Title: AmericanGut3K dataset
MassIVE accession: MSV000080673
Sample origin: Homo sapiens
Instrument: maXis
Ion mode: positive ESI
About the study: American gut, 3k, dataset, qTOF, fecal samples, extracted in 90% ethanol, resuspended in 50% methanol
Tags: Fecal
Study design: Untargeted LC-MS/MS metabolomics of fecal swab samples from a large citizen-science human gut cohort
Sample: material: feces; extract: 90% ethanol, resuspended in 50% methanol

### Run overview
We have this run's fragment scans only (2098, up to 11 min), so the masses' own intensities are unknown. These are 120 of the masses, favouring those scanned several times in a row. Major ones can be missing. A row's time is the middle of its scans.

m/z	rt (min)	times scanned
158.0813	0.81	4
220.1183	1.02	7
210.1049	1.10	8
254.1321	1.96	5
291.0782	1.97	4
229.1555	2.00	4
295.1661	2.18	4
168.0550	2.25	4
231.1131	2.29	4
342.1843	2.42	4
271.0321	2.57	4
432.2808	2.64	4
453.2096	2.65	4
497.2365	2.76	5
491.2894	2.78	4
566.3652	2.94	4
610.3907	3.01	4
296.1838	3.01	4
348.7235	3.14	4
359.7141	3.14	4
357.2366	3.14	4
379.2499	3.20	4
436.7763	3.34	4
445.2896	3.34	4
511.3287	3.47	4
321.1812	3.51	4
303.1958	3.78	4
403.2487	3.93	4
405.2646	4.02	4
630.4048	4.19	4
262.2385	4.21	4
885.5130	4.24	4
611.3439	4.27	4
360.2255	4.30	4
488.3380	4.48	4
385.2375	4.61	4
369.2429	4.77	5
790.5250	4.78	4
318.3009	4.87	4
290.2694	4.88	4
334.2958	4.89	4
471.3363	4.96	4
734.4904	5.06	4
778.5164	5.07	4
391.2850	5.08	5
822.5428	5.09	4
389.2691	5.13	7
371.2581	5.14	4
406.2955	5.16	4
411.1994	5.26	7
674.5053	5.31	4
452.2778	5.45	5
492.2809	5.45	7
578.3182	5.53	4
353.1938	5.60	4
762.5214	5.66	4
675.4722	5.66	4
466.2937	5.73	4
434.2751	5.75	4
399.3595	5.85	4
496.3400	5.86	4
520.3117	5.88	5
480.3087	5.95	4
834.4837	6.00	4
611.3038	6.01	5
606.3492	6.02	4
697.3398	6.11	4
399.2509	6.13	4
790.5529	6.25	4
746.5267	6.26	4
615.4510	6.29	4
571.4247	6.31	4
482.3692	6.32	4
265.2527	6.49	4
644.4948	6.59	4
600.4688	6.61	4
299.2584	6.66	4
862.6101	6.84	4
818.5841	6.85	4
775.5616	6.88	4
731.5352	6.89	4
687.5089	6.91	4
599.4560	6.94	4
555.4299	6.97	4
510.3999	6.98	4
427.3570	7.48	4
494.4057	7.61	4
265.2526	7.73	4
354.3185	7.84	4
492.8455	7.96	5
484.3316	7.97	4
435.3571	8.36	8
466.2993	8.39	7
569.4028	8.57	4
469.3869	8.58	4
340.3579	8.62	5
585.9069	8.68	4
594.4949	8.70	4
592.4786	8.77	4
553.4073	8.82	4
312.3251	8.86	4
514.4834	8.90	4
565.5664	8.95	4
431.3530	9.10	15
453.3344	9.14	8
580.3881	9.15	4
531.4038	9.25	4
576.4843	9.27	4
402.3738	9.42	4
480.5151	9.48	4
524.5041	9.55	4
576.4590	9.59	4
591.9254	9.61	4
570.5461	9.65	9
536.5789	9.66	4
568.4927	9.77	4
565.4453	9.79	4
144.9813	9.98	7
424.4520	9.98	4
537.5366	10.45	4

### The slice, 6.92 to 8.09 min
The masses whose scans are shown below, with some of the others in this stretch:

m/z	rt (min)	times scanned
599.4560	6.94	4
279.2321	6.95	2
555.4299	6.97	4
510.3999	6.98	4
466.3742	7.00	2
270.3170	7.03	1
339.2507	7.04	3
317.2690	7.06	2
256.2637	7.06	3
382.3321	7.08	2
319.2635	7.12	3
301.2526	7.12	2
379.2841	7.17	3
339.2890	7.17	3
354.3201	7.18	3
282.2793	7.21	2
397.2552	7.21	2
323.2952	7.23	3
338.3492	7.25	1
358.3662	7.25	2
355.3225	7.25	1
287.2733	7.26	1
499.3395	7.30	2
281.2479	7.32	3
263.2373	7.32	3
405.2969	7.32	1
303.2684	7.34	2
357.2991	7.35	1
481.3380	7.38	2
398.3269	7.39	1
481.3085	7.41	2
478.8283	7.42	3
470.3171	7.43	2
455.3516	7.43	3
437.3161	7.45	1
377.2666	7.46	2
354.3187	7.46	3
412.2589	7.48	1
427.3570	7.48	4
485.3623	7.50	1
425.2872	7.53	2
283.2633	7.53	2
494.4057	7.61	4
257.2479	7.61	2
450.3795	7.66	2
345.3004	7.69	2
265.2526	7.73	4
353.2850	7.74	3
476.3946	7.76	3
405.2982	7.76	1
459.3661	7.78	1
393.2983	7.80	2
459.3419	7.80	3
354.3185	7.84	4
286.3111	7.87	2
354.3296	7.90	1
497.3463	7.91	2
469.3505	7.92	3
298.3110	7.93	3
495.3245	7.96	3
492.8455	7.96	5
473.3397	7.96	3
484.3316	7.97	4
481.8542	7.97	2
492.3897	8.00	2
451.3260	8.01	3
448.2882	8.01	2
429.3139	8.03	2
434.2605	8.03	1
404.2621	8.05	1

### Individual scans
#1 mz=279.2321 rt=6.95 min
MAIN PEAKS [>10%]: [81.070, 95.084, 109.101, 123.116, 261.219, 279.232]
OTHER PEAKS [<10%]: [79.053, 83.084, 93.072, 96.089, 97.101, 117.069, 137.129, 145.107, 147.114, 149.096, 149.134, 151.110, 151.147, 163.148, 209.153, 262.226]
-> Likely the lipid FA 18:3 (C18H30O2, [M+H]+).
Peaks:
m/z 279.232 C18H31O2+ (precursor)
m/z 209.153 C13H21O2+ (loss of C5H10)
m/z 163.148 C12H19+
m/z 151.147 C11H19+
m/z 149.096 C10H13O+
m/z 123.116 C9H15+
m/z 117.069 C9H9+
m/z 109.101 C8H13+
m/z 97.101 C7H13+
m/z 95.084 C7H11+
m/z 81.070 C6H9+

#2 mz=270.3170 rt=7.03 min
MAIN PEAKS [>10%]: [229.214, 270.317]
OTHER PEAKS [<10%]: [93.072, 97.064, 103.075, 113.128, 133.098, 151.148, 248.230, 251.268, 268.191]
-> Best ion formula, uncertain: C18H40N+. This scan alone may not settle the call.

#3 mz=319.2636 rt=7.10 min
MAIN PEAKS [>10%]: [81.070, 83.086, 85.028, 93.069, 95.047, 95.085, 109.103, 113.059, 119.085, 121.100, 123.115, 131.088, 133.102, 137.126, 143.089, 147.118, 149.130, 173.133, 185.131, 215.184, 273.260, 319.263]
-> Ion formula C21H35O2+; adduct and structure open.
Peaks:
m/z 319.263 C21H35O2+ (precursor)
m/z 133.102 C10H13+
m/z 121.100 C9H13+
m/z 119.085 C9H11+
m/z 113.059 C6H9O2+
m/z 95.085 C7H11+
m/z 93.069 C7H9+
m/z 85.028 C4H5O2+
m/z 83.086 C6H11+
m/z 81.070 C6H9+
Structure candidates for C21H34O2 [M+H]+, most likely first:
0.24 3alpha-hydroxy-5alpha-pregnan-20-one, CC(=O)C1CCC2C3CCC4CC(O)CCC4(C)C3CCC12C
0.07 5alpha-pregnan-20beta-ol-3-one, CC(O)C1CCC2C3CCC4CC(=O)CCC4(C)C3CCC12C
0.05 CCC1CCC2C3CC=C4CC(O)CCC4(C)C3C(O)CC12C
0.64 none of these

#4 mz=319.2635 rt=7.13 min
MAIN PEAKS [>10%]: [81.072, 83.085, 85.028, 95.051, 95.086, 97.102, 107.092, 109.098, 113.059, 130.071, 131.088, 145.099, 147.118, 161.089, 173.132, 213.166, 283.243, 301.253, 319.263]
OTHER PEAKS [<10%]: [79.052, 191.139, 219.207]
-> Ion formula C21H35O2+; adduct and structure open.
Peaks:
m/z 319.263 C21H35O2+ (precursor)
m/z 301.253 C21H33O+ (loss of H2O)
m/z 283.243 C21H31+ (loss of 2 H2O)
m/z 173.132 C13H17+
m/z 147.118 C11H15+
m/z 113.059 C6H9O2+
m/z 95.086 C7H11+
m/z 85.028 C4H5O2+
m/z 83.085 C6H11+
Structure candidates for C21H34O2 [M+H]+, most likely first:
0.24 3alpha-hydroxy-5alpha-pregnan-20-one, CC(=O)C1CCC2C3CCC4CC(O)CCC4(C)C3CCC12C
0.11 CC1CC(=O)CC2CCC3C(CCC4(C)C3CCC4(C)O)C12C
0.09 5alpha-pregnan-20beta-ol-3-one, CC(O)C1CCC2C3CCC4CC(=O)CCC4(C)C3CCC12C
0.05 CCC1(O)CCC2C3CCC4CCCC(=O)C4(C)C3CCC21C
0.51 none of these

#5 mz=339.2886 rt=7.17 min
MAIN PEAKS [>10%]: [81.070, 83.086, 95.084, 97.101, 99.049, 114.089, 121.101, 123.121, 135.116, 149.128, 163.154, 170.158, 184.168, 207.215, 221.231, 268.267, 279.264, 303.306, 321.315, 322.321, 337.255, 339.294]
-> Best ion formula, uncertain: C21H39O3+.

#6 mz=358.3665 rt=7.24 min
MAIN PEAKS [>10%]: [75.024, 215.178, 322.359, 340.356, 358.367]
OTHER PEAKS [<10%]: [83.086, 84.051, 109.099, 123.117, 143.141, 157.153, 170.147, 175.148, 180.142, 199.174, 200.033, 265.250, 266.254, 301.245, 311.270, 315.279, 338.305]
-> Best ion formula, uncertain: C22H48NO2+. This scan alone may not settle the call.

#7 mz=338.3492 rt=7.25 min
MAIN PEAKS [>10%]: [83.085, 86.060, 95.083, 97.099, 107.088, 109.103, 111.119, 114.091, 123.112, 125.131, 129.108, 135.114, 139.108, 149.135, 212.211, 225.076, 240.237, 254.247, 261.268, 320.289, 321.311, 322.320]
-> Small ions: 125.131 C9H17+, 86.060 C4H8NO+, 83.085 C6H11+.

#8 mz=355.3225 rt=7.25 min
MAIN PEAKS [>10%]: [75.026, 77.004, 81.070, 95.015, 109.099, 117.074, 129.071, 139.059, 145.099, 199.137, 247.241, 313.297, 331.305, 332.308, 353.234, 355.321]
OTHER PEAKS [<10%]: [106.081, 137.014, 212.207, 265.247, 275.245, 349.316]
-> Small ions: 81.070 C6H9+.

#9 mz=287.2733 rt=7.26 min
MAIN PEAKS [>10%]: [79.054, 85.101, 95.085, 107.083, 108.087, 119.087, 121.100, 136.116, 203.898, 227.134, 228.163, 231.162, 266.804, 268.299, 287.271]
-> Best ion formula, uncertain: C21H35+.

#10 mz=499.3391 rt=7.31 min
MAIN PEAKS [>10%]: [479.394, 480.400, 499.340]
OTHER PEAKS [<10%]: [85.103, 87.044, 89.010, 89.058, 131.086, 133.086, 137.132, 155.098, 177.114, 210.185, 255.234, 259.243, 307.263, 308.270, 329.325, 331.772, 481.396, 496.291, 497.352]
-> Small ions: 137.132 C10H17+, 133.086 C6H13O3+, 131.086 C10H11+, 87.044 C4H7O2+.

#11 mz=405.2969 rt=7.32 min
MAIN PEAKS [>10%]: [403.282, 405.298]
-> Best ion formula, uncertain: C23H42NaO4+. Another ion of the same compound would help confirm this.

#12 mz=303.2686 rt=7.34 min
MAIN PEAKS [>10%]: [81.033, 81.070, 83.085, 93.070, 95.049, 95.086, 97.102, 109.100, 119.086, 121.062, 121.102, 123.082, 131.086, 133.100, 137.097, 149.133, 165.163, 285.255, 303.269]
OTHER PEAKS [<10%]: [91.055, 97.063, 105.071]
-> Ion formula C21H35O+; adduct and structure open.
Peaks:
m/z 303.269 C21H35O+ (precursor)
m/z 165.163 C12H21+
m/z 137.097 C9H13O+
m/z 133.100 C10H13+
m/z 131.086 C10H11+
m/z 119.086 C9H11+
m/z 97.102 C7H13+
m/z 95.086 C7H11+
m/z 95.049 C6H7O+
m/z 93.070 C7H9+
m/z 91.055 C7H7+
m/z 83.085 C6H11+
m/z 81.070 C6H9+
m/z 81.033 C5H5O+
Structure candidates for C21H34O [M+H]+, most likely first:
0.11 2-[(8Z,11Z)-heptadeca-8,11-dienyl]furan, CCCCCC=CCC=CCCCCCCCc1ccco1
0.89 none of these

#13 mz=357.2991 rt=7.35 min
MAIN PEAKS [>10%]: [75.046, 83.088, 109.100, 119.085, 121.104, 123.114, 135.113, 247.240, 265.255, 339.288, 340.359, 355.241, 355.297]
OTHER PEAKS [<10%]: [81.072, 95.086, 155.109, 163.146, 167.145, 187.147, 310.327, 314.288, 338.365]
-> Ion formula C21H41O4+; adduct and structure open.

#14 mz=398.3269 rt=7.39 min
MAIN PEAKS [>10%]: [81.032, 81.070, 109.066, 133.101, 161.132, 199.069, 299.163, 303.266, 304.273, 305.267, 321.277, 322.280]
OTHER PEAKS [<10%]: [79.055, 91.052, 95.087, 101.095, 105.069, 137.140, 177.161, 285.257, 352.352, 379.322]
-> Best ion formula, uncertain: C23H44NO4+.
Peaks:
m/z 321.277 C21H37O2+ (loss of C2H7NO2)
m/z 305.267 C17H37O4+ (loss of C6H7N)
m/z 304.273 C21H36O+•
m/z 303.266 C21H35O+
m/z 285.257 C21H33+
m/z 161.132 C12H17+
m/z 133.101 C10H13+
m/z 105.069 C8H9+
m/z 101.095 C6H13O+
m/z 81.070 C6H9+
m/z 79.055 C6H7+

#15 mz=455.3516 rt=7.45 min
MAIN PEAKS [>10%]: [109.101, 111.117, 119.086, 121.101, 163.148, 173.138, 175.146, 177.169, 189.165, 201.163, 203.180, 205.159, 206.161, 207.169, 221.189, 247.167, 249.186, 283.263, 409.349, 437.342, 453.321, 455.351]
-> Ion formula C30H47O3+; adduct and structure open. Class: Prenol lipids.
Peaks:
m/z 455.351 C30H47O3+ (precursor)
m/z 437.342 C30H45O2+ (loss of H2O)
m/z 283.263 C18H35O2+
m/z 249.186 C16H25O2+
m/z 247.167 C16H23O2+
m/z 221.189 C15H25O+
m/z 205.159 C14H21O+
m/z 203.180 C15H23+
m/z 201.163 C15H21+
m/z 189.165 C14H21+
m/z 163.148 C12H19+
m/z 121.101 C9H13+
m/z 119.086 C9H11+
m/z 111.117 C8H15+
m/z 109.101 C8H13+
Structure candidates, most likely first:
0.27 Hederagenin, CC1(C)CCC2(C(=O)O)CCC3(C)C(=CCC4C5(C)CCC(O)C(C)(CO)C5CCC43C)C2C1 as [M+H-H2O]+
0.15 oleanonic acid, CC1(C)CCC2(C(=O)O)CCC3(C)C(=CCC4C5(C)CCC(=O)C(C)(C)C5CCC43C)C2C1 as [M+H]+
0.11 Maslinic acid, CC1(C)CCC2(C(=O)O)CCC3(C)C(=CCC4C5(C)CC(O)C(O)C(C)(C)C5CCC43C)C2C1 as [M+H-H2O]+
0.11 Ursonic acid, CC1CCC2(C(=O)O)CCC3(C)C(=CCC4C5(C)CCC(=O)C(C)(C)C5CCC43C)C2C1C as [M+H]+
0.07 Corosolic acid, CC1CCC2(C(=O)O)CCC3(C)C(=CCC4C5(C)CC(O)C(O)C(C)(C)C5CCC43C)C2C1C as [M+H-H2O]+
0.29 none of these

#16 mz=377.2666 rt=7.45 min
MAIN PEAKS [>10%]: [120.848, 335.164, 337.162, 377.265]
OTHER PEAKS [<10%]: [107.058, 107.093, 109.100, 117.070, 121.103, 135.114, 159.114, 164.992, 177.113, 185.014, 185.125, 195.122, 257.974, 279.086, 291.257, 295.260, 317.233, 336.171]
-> Best ion formula, uncertain: C21H38NaO4+. This scan alone may not settle the call.

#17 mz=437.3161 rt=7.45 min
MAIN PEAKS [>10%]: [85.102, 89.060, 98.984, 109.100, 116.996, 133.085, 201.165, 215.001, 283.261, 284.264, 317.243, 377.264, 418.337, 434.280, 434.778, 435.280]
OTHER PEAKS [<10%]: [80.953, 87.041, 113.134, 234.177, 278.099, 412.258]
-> Small ions: 89.060 C4H9O2+.

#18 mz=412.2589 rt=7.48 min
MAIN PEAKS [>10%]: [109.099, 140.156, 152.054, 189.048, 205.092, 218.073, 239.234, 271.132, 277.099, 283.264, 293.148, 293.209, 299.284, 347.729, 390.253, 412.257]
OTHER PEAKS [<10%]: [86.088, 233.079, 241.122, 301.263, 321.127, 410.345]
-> No annotation.

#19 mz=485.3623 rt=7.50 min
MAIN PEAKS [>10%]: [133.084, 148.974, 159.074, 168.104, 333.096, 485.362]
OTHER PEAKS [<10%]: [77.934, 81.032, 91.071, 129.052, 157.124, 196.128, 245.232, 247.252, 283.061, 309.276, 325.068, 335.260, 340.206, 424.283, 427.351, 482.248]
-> Best ion formula, uncertain: C31H49O4+. This scan alone may not settle the call.

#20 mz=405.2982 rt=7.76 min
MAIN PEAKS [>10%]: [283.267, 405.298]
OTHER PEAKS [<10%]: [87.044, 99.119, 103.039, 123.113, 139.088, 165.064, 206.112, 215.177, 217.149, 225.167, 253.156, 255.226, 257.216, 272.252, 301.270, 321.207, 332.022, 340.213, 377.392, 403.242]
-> Small ions: 103.039 C4H7O3+, 87.044 C4H7O2+.

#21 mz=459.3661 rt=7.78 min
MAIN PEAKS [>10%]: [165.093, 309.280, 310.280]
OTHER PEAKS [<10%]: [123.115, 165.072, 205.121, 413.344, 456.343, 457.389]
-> Best ion formula, uncertain: C26H51O6+. This scan alone may not settle the call.

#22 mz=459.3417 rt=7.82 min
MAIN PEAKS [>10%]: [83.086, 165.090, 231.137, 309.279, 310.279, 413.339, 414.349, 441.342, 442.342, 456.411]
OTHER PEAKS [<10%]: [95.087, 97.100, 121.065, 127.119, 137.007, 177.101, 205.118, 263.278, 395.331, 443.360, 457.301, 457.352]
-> Tentative formulas, best first: C24H47N2O6+, score 0.57. Top candidate: [M+H]+ of C24H46N2O6. Assuming C24H47N2O6+: assigned product ions: 413.339 C23H45N2O4+, 309.279 C20H37O2+, 231.137 C15H19O2+, 205.118 C8H17N2O4+, 177.101 C10H13N2O+, 165.090 C10H13O2+, 137.007 C3H5O6+, 121.065 C8H9O+, 97.100 C7H13+, 83.086 C6H11+.

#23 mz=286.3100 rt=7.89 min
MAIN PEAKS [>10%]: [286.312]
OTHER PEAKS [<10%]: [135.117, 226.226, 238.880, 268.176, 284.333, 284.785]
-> Best ion formula, uncertain: C18H40NO+. This scan alone may not settle the call.

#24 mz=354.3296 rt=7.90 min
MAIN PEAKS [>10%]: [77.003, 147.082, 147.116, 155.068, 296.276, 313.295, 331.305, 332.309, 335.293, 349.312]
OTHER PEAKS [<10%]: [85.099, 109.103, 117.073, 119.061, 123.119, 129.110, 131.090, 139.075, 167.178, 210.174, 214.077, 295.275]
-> Small ions: 147.116 C11H15+.

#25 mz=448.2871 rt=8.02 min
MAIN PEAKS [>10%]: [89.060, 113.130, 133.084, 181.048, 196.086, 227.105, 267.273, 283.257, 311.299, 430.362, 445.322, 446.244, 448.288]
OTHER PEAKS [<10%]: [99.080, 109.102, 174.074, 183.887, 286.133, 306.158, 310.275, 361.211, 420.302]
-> Best ion formula, uncertain: C26H42NO3S+. Another ion of the same compound would help confirm this.

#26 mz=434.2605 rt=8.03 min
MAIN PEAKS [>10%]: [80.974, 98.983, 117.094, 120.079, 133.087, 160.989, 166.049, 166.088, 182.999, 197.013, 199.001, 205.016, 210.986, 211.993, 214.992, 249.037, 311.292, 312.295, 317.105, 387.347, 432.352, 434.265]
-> Small ions: 133.087 C6H13O3+.

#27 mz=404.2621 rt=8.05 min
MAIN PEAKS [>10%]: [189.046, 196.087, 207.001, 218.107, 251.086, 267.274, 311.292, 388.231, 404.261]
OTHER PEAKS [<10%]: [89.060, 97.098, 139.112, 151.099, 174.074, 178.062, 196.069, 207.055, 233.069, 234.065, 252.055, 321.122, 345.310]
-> Small ions: 139.112 C9H15O+, 89.060 C4H9O2+.

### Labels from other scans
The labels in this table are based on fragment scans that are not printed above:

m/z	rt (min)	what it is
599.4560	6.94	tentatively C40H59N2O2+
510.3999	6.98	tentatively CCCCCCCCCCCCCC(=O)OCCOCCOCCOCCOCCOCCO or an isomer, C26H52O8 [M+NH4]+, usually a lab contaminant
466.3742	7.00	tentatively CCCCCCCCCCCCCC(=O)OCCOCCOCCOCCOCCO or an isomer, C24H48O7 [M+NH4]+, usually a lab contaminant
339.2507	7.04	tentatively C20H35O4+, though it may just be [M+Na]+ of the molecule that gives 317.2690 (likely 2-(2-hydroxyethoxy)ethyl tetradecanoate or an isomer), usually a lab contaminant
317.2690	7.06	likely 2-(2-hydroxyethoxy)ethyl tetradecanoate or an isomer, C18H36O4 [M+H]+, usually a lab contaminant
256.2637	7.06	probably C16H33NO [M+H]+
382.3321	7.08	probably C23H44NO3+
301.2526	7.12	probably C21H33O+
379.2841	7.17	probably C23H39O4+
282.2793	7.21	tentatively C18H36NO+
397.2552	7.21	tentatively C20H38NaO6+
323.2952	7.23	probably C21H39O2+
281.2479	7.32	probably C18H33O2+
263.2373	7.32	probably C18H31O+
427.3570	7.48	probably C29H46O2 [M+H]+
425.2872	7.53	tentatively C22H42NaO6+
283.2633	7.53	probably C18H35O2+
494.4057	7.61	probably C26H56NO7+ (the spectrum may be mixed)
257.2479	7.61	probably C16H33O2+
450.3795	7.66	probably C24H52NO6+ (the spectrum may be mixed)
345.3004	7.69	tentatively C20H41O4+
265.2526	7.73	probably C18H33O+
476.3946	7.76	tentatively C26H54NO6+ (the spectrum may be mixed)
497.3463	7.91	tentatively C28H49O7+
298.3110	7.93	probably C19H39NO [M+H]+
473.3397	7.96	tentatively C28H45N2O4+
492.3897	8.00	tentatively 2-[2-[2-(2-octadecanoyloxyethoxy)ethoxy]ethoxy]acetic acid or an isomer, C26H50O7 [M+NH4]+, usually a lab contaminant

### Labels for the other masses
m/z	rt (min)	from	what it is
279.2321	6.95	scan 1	likely FA 18:3, C18H30O2 [M+H]+
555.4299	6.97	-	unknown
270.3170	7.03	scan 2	tentatively C18H40N+
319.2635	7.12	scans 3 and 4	C21H35O2+
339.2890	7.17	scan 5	tentatively C21H39O3+
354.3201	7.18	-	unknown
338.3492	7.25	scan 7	unknown
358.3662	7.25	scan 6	tentatively C22H48NO2+
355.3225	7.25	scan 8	unknown
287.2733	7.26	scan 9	tentatively C21H35+
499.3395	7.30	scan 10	unknown
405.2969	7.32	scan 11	tentatively C23H42NaO4+
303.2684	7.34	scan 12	C21H35O+
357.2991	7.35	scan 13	probably C21H41O4+
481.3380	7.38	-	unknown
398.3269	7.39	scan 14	tentatively C23H44NO4+
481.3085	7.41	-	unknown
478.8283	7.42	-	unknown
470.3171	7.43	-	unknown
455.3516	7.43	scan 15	C30H47O3+
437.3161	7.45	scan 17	unknown
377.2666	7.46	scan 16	tentatively C21H38NaO4+
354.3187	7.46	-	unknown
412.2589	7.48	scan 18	unknown
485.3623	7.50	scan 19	tentatively C31H49O4+
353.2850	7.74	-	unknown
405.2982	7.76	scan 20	unknown
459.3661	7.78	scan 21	tentatively C26H51O6+
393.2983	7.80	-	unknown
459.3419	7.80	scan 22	unknown
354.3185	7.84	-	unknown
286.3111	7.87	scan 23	tentatively C18H40NO+
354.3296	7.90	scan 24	unknown
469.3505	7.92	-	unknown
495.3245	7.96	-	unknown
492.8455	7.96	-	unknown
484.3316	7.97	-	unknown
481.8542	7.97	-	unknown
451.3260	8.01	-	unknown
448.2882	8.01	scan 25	tentatively C26H42NO3S+, in a PEG-type series, so probably a contaminant
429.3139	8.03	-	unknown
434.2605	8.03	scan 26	unknown
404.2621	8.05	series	probably a PEG-type polymer or detergent, in a series with steps of C2H4O